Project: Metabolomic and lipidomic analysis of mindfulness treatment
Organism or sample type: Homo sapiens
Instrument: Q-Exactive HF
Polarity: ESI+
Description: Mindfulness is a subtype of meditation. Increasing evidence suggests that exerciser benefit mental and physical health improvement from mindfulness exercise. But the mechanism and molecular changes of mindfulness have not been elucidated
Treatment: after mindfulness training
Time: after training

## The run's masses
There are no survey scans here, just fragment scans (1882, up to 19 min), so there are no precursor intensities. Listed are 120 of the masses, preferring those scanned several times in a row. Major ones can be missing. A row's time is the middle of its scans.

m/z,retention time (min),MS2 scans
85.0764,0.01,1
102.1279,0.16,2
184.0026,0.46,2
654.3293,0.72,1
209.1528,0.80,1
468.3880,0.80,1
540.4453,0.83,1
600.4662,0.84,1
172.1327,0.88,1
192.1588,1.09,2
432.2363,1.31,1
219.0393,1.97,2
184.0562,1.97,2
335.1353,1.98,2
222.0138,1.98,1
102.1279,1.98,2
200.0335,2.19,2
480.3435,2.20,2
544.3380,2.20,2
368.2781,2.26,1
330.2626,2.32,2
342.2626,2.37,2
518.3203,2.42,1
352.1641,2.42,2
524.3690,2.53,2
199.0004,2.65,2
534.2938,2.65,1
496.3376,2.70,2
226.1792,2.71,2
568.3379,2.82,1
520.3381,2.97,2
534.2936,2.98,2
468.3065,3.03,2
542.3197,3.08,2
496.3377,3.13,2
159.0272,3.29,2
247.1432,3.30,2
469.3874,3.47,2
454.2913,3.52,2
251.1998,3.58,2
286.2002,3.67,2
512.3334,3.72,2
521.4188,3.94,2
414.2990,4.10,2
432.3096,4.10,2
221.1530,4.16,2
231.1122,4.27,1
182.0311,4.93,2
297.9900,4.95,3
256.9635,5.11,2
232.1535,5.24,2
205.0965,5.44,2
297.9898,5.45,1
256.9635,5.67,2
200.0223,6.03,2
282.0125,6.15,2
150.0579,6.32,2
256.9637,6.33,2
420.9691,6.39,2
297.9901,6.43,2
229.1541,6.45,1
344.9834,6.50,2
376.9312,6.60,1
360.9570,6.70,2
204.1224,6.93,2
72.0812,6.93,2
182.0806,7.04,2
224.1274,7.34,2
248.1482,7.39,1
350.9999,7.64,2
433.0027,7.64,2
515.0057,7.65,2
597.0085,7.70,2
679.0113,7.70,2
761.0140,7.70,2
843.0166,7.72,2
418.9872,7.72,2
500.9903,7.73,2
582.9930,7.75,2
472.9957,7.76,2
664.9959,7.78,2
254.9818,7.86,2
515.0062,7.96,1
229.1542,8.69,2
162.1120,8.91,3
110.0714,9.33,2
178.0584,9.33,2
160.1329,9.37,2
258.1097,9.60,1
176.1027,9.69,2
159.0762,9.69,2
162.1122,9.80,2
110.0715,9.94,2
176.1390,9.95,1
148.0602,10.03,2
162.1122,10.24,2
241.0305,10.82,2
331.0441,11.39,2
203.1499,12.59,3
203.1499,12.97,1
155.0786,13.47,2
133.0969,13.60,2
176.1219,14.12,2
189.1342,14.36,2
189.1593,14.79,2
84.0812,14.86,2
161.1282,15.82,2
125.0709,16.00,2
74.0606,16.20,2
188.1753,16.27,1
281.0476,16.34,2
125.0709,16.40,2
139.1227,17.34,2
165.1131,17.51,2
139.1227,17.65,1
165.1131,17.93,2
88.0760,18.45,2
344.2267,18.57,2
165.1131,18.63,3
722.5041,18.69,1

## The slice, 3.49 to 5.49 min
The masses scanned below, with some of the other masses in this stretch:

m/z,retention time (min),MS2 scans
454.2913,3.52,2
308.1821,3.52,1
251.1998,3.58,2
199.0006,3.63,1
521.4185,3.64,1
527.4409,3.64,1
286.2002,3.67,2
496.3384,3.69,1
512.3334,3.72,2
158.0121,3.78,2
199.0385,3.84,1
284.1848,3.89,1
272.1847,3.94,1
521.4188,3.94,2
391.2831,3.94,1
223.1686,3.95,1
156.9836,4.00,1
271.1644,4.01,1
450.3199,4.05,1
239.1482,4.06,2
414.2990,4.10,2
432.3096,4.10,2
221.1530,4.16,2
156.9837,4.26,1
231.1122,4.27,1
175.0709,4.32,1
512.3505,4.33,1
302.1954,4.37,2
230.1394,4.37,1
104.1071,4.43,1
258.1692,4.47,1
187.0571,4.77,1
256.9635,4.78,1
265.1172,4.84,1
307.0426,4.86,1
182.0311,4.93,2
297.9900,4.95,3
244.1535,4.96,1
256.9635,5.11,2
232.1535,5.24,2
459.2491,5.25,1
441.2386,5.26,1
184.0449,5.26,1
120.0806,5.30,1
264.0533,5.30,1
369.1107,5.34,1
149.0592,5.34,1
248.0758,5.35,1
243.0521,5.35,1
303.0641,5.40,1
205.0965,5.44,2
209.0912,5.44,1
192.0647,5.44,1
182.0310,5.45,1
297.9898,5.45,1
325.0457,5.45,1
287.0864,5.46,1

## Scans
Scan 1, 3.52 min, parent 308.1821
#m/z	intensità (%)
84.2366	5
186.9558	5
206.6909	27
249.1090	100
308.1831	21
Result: Probably CAR 8:1, C15H27NO4, as [M+Na]+. This scan alone may not settle the call.
Peaks: m/z 249.1090 C12H18NaO4+ (loss of C3H9N); m/z 308.1831 precursor

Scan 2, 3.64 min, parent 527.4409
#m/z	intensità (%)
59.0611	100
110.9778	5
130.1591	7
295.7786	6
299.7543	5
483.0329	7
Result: Low-mass fragments fit 130.1591 C8H20N+, 59.0611 C2H7N2+. Formula candidates: C30H59N2O5+, score 0.41.

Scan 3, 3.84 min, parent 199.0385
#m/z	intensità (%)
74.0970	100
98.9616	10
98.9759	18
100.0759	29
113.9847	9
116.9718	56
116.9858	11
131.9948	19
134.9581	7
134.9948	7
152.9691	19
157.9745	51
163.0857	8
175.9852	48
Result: Reads as inorganic or metal-containing ion.

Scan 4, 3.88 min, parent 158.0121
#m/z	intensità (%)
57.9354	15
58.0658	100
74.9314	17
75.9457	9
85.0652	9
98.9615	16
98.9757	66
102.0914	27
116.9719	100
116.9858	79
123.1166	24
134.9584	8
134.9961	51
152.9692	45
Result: Reads as inorganic or metal-containing ion.

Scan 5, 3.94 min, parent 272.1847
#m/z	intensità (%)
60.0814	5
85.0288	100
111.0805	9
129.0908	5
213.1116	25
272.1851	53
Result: acylcarnitine; CAR 7:1; C14H25NO4; [M+H]+.
Peaks: m/z 60.0814 C3H10N+; m/z 85.0288 C4H5O2+ (loss of C10H21NO2); m/z 111.0805 C7H11O+ (loss of C7H15NO3); m/z 129.0908 C7H13O2+ (loss of C7H13NO2); m/z 213.1116 C11H17O4+ (loss of C3H9N); m/z 272.1851 precursor

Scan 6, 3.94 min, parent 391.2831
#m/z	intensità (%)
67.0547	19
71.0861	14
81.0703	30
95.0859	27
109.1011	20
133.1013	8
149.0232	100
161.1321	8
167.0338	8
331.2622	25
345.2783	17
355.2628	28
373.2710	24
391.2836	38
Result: The ion is C24H39O4+.
Peaks: m/z 67.0547 C5H7+; m/z 71.0861 C5H11+; m/z 81.0703 C6H9+; m/z 95.0859 C7H11+; m/z 109.1011 C8H13+; m/z 133.1013 C10H13+; m/z 149.0232 C8H5O3+; m/z 161.1321 C12H17+; m/z 167.0338 C8H7O4+; m/z 331.2622 C22H35O2+ (loss of C2H4O2); m/z 345.2783 C23H37O2+ (loss of CH2O2); m/z 355.2628 C24H35O2+ (loss of 2 H2O); m/z 391.2836 precursor

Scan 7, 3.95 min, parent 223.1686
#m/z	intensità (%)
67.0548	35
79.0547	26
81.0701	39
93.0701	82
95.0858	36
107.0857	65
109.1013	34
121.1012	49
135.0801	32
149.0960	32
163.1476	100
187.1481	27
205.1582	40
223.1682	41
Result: The ion is C14H23O2+.
Peaks: m/z 67.0548 C5H7+ (loss of C9H16O2); m/z 79.0547 C6H7+ (loss of C8H16O2); m/z 81.0701 C6H9+ (loss of C8H14O2); m/z 93.0701 C7H9+ (loss of C7H14O2); m/z 95.0858 C7H11+ (loss of C7H12O2); m/z 107.0857 C8H11+ (loss of C6H12O2); m/z 109.1013 C8H13+ (loss of C6H10O2); m/z 121.1012 C9H13+ (loss of C5H10O2); m/z 135.0801 C9H11O+ (loss of C5H12O); m/z 149.0960 C10H13O+ (loss of C4H10O); m/z 163.1476 C12H19+ (loss of C2H4O2); m/z 187.1481 C14H19+ (loss of 2 H2O); m/z 205.1582 C14H21O+ (loss of H2O); m/z 223.1682 precursor

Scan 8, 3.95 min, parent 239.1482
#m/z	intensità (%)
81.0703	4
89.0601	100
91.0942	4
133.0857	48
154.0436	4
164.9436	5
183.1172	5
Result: [M+H]+ of C10H22O6; probably pentaethylene glycol, OCCOCCOCCOCCOCCO or a near isomer. Class: Organooxygen compounds.
Peaks: m/z 81.0703 C6H9+; m/z 89.0601 C4H9O2+ (loss of C6H14O4); m/z 133.0857 C6H13O3+ (loss of C4H10O3)
Ranked candidates for C10H22O6 [M+H]+: pentaethylene glycol, OCCOCCOCCOCCOCCO (0.44); other (0.56)

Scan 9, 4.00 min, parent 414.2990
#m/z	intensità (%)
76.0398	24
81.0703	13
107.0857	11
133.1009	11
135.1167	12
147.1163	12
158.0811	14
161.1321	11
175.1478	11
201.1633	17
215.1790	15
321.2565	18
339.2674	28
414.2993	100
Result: The ion is C26H40NO3+. Class: Steroids and steroid derivatives.
Peaks: m/z 76.0398 C2H6NO2+; m/z 81.0703 C6H9+; m/z 107.0857 C8H11+; m/z 133.1009 C10H13+; m/z 135.1167 C10H15+; m/z 147.1163 C11H15+; m/z 158.0811 C7H12NO3+; m/z 161.1321 C12H17+; m/z 175.1478 C13H19+; m/z 201.1633 C15H21+; m/z 215.1790 C16H23+ (loss of C10H17NO3); m/z 339.2674 C24H35O+ (loss of C2H5NO2); m/z 414.2993 precursor

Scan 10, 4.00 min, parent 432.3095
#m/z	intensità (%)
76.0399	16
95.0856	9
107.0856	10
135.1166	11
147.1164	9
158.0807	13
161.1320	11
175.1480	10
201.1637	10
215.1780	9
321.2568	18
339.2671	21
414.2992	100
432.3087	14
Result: Putatively Glycoursodeoxycholic acid (C26H43NO5, [M+H-H2O]+): C12CCC3(C)C(C(C)CCC(=O)NCC(=O)O)CCC3C1C(O)CC1CC(O)CCC12C. Compound class: Lipids and lipid-like molecules / Steroids and steroid derivatives.
Peaks: m/z 76.0399 C2H6NO2+; m/z 95.0856 C7H11+; m/z 107.0856 C8H11+; m/z 135.1166 C10H15+; m/z 147.1164 C11H15+; m/z 158.0807 C7H12NO3+ (*C(C)CCC(=O)NCC(=O)O); m/z 161.1320 C12H17+; m/z 175.1480 C13H19+; m/z 201.1637 C15H21+; m/z 321.2568 C24H33+; m/z 339.2671 C24H35O+ (loss of C2H7NO3); m/z 414.2992 C26H40NO3+ (loss of H2O); m/z 432.3087 precursor

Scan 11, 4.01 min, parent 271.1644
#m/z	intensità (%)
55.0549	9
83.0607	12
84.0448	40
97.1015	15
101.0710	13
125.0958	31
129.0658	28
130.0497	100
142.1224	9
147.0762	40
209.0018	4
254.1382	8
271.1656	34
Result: C13H23N2O4+; most likely C13H22N2O4 as [M+H]+. No structure assigned.
Peaks: m/z 55.0549 C4H7+; m/z 83.0607 C4H7N2+ (loss of C9H16O4); m/z 84.0448 C4H6NO+ (loss of C9H17NO3); m/z 97.1015 C7H13+ (loss of C6H10N2O4); m/z 101.0710 C4H9N2O+ (loss of C9H14O3); m/z 125.0958 C8H13O+ (loss of C5H10N2O3); m/z 129.0658 C5H9N2O2+ (loss of C8H14O2); m/z 130.0497 C5H8NO3+ (loss of C8H15NO); m/z 142.1224 C8H16NO+ (loss of C5H7NO3); m/z 147.0762 C5H11N2O3+ (loss of C8H12O); m/z 254.1382 C13H20NO4+ (loss of NH3); m/z 271.1656 precursor

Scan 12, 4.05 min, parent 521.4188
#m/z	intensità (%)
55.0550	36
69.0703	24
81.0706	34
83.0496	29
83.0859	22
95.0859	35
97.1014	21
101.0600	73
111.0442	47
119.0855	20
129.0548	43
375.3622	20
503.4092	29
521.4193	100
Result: Tentative composition C32H57O5+.
Peaks: m/z 55.0550 C4H7+; m/z 69.0703 C5H9+; m/z 81.0706 C6H9+; m/z 83.0496 C5H7O+; m/z 83.0859 C6H11+; m/z 95.0859 C7H11+; m/z 97.1014 C7H13+; m/z 101.0600 C5H9O2+; m/z 111.0442 C6H7O2+; m/z 119.0855 C9H11+; m/z 129.0548 C6H9O3+; m/z 375.3622 C26H47O+ (loss of C6H10O4); m/z 503.4092 C32H55O4+ (loss of H2O); m/z 521.4193 precursor

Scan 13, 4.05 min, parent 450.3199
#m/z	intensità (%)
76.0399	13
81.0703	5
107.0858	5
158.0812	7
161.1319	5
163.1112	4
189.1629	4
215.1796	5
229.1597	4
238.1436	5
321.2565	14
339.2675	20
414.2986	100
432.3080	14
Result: Elutes with scan 10, and together they fit one molecule, C26H43NO5, as [M+H-H2O]+ there and [M+H]+ here. So this ion is probably C26H44NO5+.

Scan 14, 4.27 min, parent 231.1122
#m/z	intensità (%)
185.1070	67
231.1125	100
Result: C13H15N2O2+; most likely C13H14N2O2 as [M+H]+. No structure assigned.
Peaks: m/z 185.1070 C12H13N2+ (loss of CH2O2); m/z 231.1125 precursor
Ranked candidates for C13H14N2O2 [M+H]+: 2-[(2-cyanophenyl)methyl]pyrrolidine-2-carboxylic acid, N#Cc1ccccc1CC1(C(=O)O)CCCN1 (0.05); 2-[(4-cyanophenyl)methyl]pyrrolidine-2-carboxylic acid, N#Cc1ccc(CC2(C(=O)O)CCCN2)cc1 (0.04); 4-[(2-cyanophenyl)methyl]pyrrolidine-2-carboxylic acid, N#Cc1ccccc1CC1CNC(C(=O)O)C1 (0.03); other (0.88)

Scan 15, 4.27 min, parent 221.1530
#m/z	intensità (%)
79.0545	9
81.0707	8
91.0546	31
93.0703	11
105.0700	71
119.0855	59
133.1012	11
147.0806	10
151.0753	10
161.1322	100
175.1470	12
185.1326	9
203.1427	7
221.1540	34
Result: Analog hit: Dihydrojasmonic Acid | CCCCCC1C(=O)CCC1CC(=O)O | [M+H-H2O]+ | delta +26.0157 | +C2H2. Ion formula C14H21O2+. Probably C2H2 more (two carbons and a double bond); the site is not known. The link is tentative.
Peaks: m/z 79.0545 C6H7+ (loss of C8H14O2); m/z 81.0707 C6H9+ (loss of C8H12O2); m/z 91.0546 C7H7+ (loss of C7H14O2); m/z 93.0703 C7H9+ (loss of C7H12O2); m/z 105.0700 C8H9+ (loss of C6H12O2); m/z 119.0855 C9H11+ (loss of C5H10O2); m/z 133.1012 C10H13+ (loss of C4H8O2); m/z 147.0806 C10H11O+ (loss of C4H10O); m/z 151.0753 C9H11O2+ (loss of C5H10); m/z 161.1322 C12H17+ (loss of C2H4O2); m/z 185.1326 C14H17+ (loss of 2 H2O); m/z 203.1427 C14H19O+ (loss of H2O); m/z 221.1540 precursor

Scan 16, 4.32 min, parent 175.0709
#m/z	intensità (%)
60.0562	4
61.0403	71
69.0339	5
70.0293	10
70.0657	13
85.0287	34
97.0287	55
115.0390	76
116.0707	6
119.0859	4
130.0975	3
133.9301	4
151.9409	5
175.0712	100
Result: The ion is C6H11N2O4+.
Peaks: m/z 69.0339 C4H5O+ (loss of C2H6N2O3); m/z 70.0293 C3H4NO+ (loss of C3H7NO3); m/z 70.0657 C4H8N+ (loss of C2H3NO4); m/z 85.0287 C4H5O2+ (loss of C2H6N2O2); m/z 97.0287 C5H5O2+ (loss of CH6N2O2); m/z 115.0390 C5H7O3+ (loss of CH4N2O); m/z 116.0707 C5H10NO2+ (loss of CHNO2); m/z 175.0712 precursor

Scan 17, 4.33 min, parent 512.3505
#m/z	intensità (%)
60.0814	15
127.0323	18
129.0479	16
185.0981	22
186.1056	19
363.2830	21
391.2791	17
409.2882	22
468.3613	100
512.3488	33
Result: C27H50N3O4S+; most likely C27H50N3O4S as [M]+. No structure assigned.
Peaks: m/z 60.0814 C3H10N+; m/z 127.0323 C5H7N2S+; m/z 129.0479 C5H9N2S+; m/z 186.1056 C8H16N3S+; m/z 363.2830 C22H39N2S+ (loss of C5H11NO4); m/z 391.2791 C23H39N2OS+ (loss of C4H11NO3); m/z 409.2882 C23H41N2O2S+ (loss of C4H9NO2); m/z 468.3613 C26H50N3O2S+ (loss of CO2); m/z 512.3488 precursor
Ranked candidates for C27H50N3O4S [M]+: CCCCCCCCCCCCCCCCC(Sc1ncc(CC(C(=O)O)[N+](C)(C)C)[nH]1)C(=O)O (in silico) (0.17); other (0.83)

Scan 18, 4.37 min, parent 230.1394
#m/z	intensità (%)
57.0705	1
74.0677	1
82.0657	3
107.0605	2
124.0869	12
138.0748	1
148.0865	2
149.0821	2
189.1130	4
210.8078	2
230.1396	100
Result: The ion is C12H16N5+.
Peaks: m/z 57.0705 C4H9+ (loss of C8H7N5); m/z 82.0657 C5H8N+ (loss of C7H8N4); m/z 107.0605 C6H7N2+ (loss of C6H9N3); m/z 124.0869 C6H10N3+ (loss of C6H6N2); m/z 148.0865 C8H10N3+ (loss of C4H6N2); m/z 149.0821 C7H9N4+ (loss of C5H7N); m/z 189.1130 C10H13N4+ (loss of C2H3N); m/z 230.1396 precursor

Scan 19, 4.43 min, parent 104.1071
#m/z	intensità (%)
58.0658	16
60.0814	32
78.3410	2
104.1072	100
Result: Tentative composition C5H14NO+. Class: Organonitrogen compounds. This scan alone may not settle the call.
Peaks: m/z 58.0658 C3H8N+ (loss of C2H6O); m/z 60.0814 C3H10N+ (loss of C2H4O); m/z 104.1072 precursor

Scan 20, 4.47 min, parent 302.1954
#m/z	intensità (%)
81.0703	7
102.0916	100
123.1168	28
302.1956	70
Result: C15H28NO5+; most likely C15H27NO5 as [M+H]+. No structure assigned.
Peaks: m/z 81.0703 C6H9+; m/z 102.0916 C5H12NO+; m/z 123.1168 C9H15+ (loss of C6H13NO5); m/z 302.1956 precursor
Ranked candidates for C15H27NO5 [M+H]+: CC1(C)CC(OC(=O)CCC(=O)O)CC(C)(C)N1CCO (0.60); CC1(C)CC(O)CC(C)(C)N1CCOC(=O)CCC(=O)O (0.05); CCON1C(C)(C)CC(OC(=O)CCC(=O)O)CC1(C)C (0.04); CC(O)N1C(C)(C)CC(OC(=O)CCC(=O)O)CC1(C)C (0.03); other (0.28)

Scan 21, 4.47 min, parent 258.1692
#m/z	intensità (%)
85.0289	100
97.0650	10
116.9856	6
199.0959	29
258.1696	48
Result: [M+H]+ of CAR 6:1, C13H23NO4 (rule-based lipid annotation).
Peaks: m/z 85.0289 C4H5O2+ (loss of C9H19NO2); m/z 97.0650 C6H9O+ (loss of C7H15NO3); m/z 199.0959 C10H15O4+ (loss of C3H9N); m/z 258.1696 precursor

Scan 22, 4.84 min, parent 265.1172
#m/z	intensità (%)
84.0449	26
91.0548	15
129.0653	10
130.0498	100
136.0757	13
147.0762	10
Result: [M+H]+ of Phenylacetylglutamine (C13H16N2O4); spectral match. N=C(O)CCC(N=C(O)Cc1ccccc1)C(=O)O.
Peaks: m/z 84.0449 C4H6NO+ (loss of C9H11NO3); m/z 91.0548 C7H7+ benzyl/tropylium; m/z 129.0653 C5H9N2O2+ (loss of C8H8O2); m/z 130.0498 C5H8NO3+ (*C(CCC(=N)O)C(=O)O); m/z 136.0757 C8H10NO+ (*N=C(O)Cc1ccccc1); m/z 147.0762 C5H11N2O3+ (loss of C8H6O)

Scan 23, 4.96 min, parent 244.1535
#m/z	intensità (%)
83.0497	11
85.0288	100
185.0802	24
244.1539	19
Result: [M]+ of CAR 5:1, C12H22NO4; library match, given at the level the spectrum supports.
Peaks: m/z 83.0497 C5H7O+ (loss of C7H15NO3); m/z 85.0288 C4H5O2+ (loss of C8H17NO2); m/z 185.0802 C9H13O4+ (loss of C3H9N); m/z 244.1539 precursor

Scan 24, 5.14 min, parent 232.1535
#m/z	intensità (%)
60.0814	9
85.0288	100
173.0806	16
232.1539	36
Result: C11H22NO4, seen as [M]+: CAR 4:0. Class: acylcarnitine.
Peaks: m/z 60.0814 C3H10N+ (loss of C8H12O4); m/z 85.0288 C4H5O2+ (loss of C7H17NO2); m/z 173.0806 C8H13O4+ (loss of C3H9N); m/z 232.1539 precursor

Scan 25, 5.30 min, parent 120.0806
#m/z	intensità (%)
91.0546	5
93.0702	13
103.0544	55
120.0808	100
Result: The ion is C8H10N+. Class: Organonitrogen compounds.
Peaks: m/z 91.0546 C7H7+ (loss of CH3N); m/z 93.0702 C7H9+ (loss of HCN); m/z 103.0544 C8H7+ (loss of NH3); m/z 120.0808 precursor

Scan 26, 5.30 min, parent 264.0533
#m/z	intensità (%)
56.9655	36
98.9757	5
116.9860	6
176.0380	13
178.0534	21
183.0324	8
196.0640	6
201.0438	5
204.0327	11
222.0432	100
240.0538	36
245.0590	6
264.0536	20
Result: Reads as calcium adduct ion (CaC11H14NO4+).

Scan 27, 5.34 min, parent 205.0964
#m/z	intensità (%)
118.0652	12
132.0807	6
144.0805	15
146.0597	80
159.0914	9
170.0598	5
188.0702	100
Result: [M+H]+ of Tryptophan (C11H12N2O2); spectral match. NC(Cc1c[nH]c2ccccc12)C(=O)O Alternative with the same formula: O=C(O)CNCc1c[nH]c2ccccc12. Compound class: Organoheterocyclic compounds > Indoles and derivatives.
Peaks: m/z 118.0652 C8H8N+ (loss of C3H5NO2); m/z 132.0807 C9H10N+ (loss of C2H3NO2); m/z 144.0805 C10H10N+ (loss of CH3NO2); m/z 146.0597 C9H8NO+ (loss of C2H5NO); m/z 159.0914 C10H11N2+ (loss of CH2O2); m/z 170.0598 C11H8NO+ (loss of H2O + NH3); m/z 188.0702 C11H10NO2+ (loss of NH3)

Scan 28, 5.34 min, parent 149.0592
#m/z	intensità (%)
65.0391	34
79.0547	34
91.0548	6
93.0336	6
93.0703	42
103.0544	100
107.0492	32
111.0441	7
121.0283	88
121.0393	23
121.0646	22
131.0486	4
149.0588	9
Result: The ion is C9H9O2+.
Peaks: m/z 65.0391 C5H5+ (loss of C4H4O2); m/z 79.0547 C6H7+ (loss of C3H2O2); m/z 91.0548 C7H7+ (loss of C2H2O2); m/z 93.0336 C6H5O+ (loss of C3H4O); m/z 93.0703 C7H9+ (loss of C2O2); m/z 103.0544 C8H7+ (loss of CH2O2); m/z 107.0492 C7H7O+ (loss of C2H2O); m/z 111.0441 C6H7O2+ (loss of C3H2); m/z 121.0283 C7H5O2+ (loss of C2H4); m/z 121.0646 C8H9O+ (loss of CO); m/z 131.0486 C9H7O+ (loss of H2O); m/z 149.0588 precursor

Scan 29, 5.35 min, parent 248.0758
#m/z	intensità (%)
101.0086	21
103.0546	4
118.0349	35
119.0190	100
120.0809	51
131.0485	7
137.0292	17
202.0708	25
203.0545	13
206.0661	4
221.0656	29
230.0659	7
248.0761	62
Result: Precursor loses HCN to 221.0656, CH3NO to 203.0545, CH2O2 to 202.0708. Low-mass fragments fit 120.0809 C8H10N+. Often a marker: 120.0809 (phenylalanine immonium); isomers are possible.

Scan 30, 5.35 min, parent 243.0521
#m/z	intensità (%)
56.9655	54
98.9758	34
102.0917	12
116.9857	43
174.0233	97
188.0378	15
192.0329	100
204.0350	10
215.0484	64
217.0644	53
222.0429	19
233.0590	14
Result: The ion is C11H12KN2O2+. Another ion of the same compound would help confirm this. Some main peaks are unassigned, so the spectrum may be mixed.

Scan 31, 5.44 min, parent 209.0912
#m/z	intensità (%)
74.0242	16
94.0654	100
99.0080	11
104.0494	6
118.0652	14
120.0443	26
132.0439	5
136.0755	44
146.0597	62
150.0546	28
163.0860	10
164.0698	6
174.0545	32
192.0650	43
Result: Putatively Kynurenine (C10H12N2O3, [M+H]+): Nc1ccccc1C(=O)CC(N)C(=O)O. (Organooxygen compounds).
Peaks: m/z 74.0242 C2H4NO2+ (loss of C8H9NO); m/z 94.0654 C6H8N+ (*c1ccccc1N); m/z 99.0080 C4H3O3+ (loss of C6H10N2); m/z 104.0494 C7H6N+ (loss of C3H7NO3); m/z 118.0652 C8H8N+ (loss of C2H5NO3); m/z 120.0443 C7H6NO+ (*C(=O)c1ccccc1N); m/z 132.0439 C8H6NO+ (loss of C2H7NO2); m/z 136.0755 C8H10NO+ (*CC(=O)c1ccccc1N); m/z 146.0597 C9H8NO+ (loss of CH5NO2); m/z 150.0546 C8H8NO2+ (loss of C2H5NO); m/z 163.0860 C9H11N2O+ (loss of CH2O2); m/z 174.0545 C10H8NO2+ (loss of H2O + NH3); m/z 192.0650 C10H10NO3+ (loss of NH3)

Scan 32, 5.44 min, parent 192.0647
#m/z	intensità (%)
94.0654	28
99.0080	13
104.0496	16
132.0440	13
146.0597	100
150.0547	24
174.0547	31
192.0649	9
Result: Appears at about the same time as scan 31, and together they fit one molecule, C10H12N2O3, as [M+H]+ there and [M+H-NH3]+ here. The ion is then C10H10NO3+.
Peaks: m/z 94.0654 C6H8N+ (loss of C4H2O3); m/z 99.0080 C4H3O3+ (loss of C6H7N); m/z 104.0496 C7H6N+ (loss of C3H4O3); m/z 132.0440 C8H6NO+ (loss of C2H4O2); m/z 146.0597 C9H8NO+ (loss of CH2O2); m/z 150.0547 C8H8NO2+ (loss of C2H2O); m/z 174.0547 C10H8NO2+ (loss of H2O); m/z 192.0649 precursor

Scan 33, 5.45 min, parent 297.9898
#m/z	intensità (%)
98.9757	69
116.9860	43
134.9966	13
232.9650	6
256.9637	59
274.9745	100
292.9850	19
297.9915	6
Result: Reads as inorganic or metal-containing ion.

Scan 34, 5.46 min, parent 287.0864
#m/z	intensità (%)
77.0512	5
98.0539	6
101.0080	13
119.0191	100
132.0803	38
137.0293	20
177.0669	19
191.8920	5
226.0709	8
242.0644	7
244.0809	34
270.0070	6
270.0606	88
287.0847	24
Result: Precursor loses NH3 to 270.0606, HNCO to 244.0809. Low-mass fragments fit 132.0803 C9H10N+.

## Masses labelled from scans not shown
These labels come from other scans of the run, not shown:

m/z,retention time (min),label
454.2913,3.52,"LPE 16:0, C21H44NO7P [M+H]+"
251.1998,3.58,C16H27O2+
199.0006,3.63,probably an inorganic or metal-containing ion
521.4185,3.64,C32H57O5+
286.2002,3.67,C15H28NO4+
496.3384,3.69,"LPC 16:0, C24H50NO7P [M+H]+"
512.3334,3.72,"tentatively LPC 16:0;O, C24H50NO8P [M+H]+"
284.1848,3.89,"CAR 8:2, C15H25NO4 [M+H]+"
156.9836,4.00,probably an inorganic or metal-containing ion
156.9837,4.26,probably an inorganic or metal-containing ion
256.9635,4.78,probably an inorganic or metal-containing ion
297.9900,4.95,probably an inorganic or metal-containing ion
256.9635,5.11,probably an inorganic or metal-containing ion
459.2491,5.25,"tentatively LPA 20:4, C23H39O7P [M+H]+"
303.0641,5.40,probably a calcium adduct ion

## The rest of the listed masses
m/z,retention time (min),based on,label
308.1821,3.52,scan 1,"likely CAR 8:1, C15H27NO4 [M+Na]+"
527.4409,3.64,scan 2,no label
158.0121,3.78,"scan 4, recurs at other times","probably an inorganic or metal-containing ion (perhaps background, or a peak's tail)"
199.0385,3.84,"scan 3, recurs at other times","probably an inorganic or metal-containing ion (perhaps background, or a peak's tail)"
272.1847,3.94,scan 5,"CAR 7:1, C14H25NO4 [M+H]+"
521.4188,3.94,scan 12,tentatively C32H57O5+
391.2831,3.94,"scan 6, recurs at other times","C24H39O4+ (perhaps background, or a peak's tail)"
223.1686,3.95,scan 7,C14H23O2+
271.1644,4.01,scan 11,probably C13H22N2O4 [M+H]+
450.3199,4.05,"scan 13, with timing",probably [M+H]+ of the molecule that gives 432.3096 (putatively Glycoursodeoxycholic acid)
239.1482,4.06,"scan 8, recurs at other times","likely pentaethylene glycol or an isomer, C10H22O6 [M+H]+, usually a lab contaminant (perhaps background, or a peak's tail)"
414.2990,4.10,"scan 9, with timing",probably [M+H-2H2O]+ of the molecule that gives 432.3096 (putatively Glycoursodeoxycholic acid)
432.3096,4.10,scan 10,"putatively Glycoursodeoxycholic acid, C26H43NO5 [M+H-H2O]+"
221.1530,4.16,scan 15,C14H21O2+
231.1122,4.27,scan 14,probably C13H14N2O2 [M+H]+
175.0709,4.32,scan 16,C6H11N2O4+
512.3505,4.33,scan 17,probably C27H50N3O4S [M]+
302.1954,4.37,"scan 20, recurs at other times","probably C15H27NO5 [M+H]+ (perhaps background, or a peak's tail)"
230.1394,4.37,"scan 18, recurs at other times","C12H16N5+ (perhaps background, or a peak's tail)"
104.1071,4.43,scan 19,tentatively C5H14NO+
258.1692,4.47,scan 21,"CAR 6:1, C13H23NO4 [M+H]+"
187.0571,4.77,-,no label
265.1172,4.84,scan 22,"putatively Phenylacetylglutamine, C13H16N2O4 [M+H]+"
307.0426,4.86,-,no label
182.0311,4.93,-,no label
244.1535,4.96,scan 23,"putatively CAR 5:1, C12H22NO4 [M]+"
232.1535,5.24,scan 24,"putatively CAR 4:0, C11H22NO4 [M]+"
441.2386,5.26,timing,probably [M+H-H2O]+ of the molecule that gives 459.2491 (tentatively LPA 20:4)
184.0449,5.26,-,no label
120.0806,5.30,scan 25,C8H10N+
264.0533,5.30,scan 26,probably a calcium adduct ion
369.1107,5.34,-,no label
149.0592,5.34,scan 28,C9H9O2+
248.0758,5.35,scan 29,no label
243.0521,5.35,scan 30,probably C11H12KN2O2+ (the spectrum may be mixed)
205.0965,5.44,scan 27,"putatively Tryptophan or an isomer, C11H12N2O2 [M+H]+"
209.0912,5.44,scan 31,"putatively Kynurenine, C10H12N2O3 [M+H]+"
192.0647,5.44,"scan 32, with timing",probably [M+H-NH3]+ of the molecule that gives 209.0912 (putatively Kynurenine)
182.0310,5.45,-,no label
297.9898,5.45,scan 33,probably an inorganic or metal-containing ion
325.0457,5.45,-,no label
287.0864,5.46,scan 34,no label

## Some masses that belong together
- At 4.10 min, 3 masses probably come from one molecule, putatively Glycoursodeoxycholic acid (C26H43NO5): 432.3096 [M+H-H2O]+, 450.3199 [M+H]+ and 414.2990 [M+H-2H2O]+.
- At 5.25 min, 2 masses probably come from one molecule, tentatively LPA 20:4 (C23H39O7P): 459.2491 [M+H]+ and 441.2386 [M+H-H2O]+.
- At 5.44 min, 2 masses probably come from one molecule, putatively Kynurenine (C10H12N2O3): 209.0912 [M+H]+ and 192.0647 [M+H-NH3]+.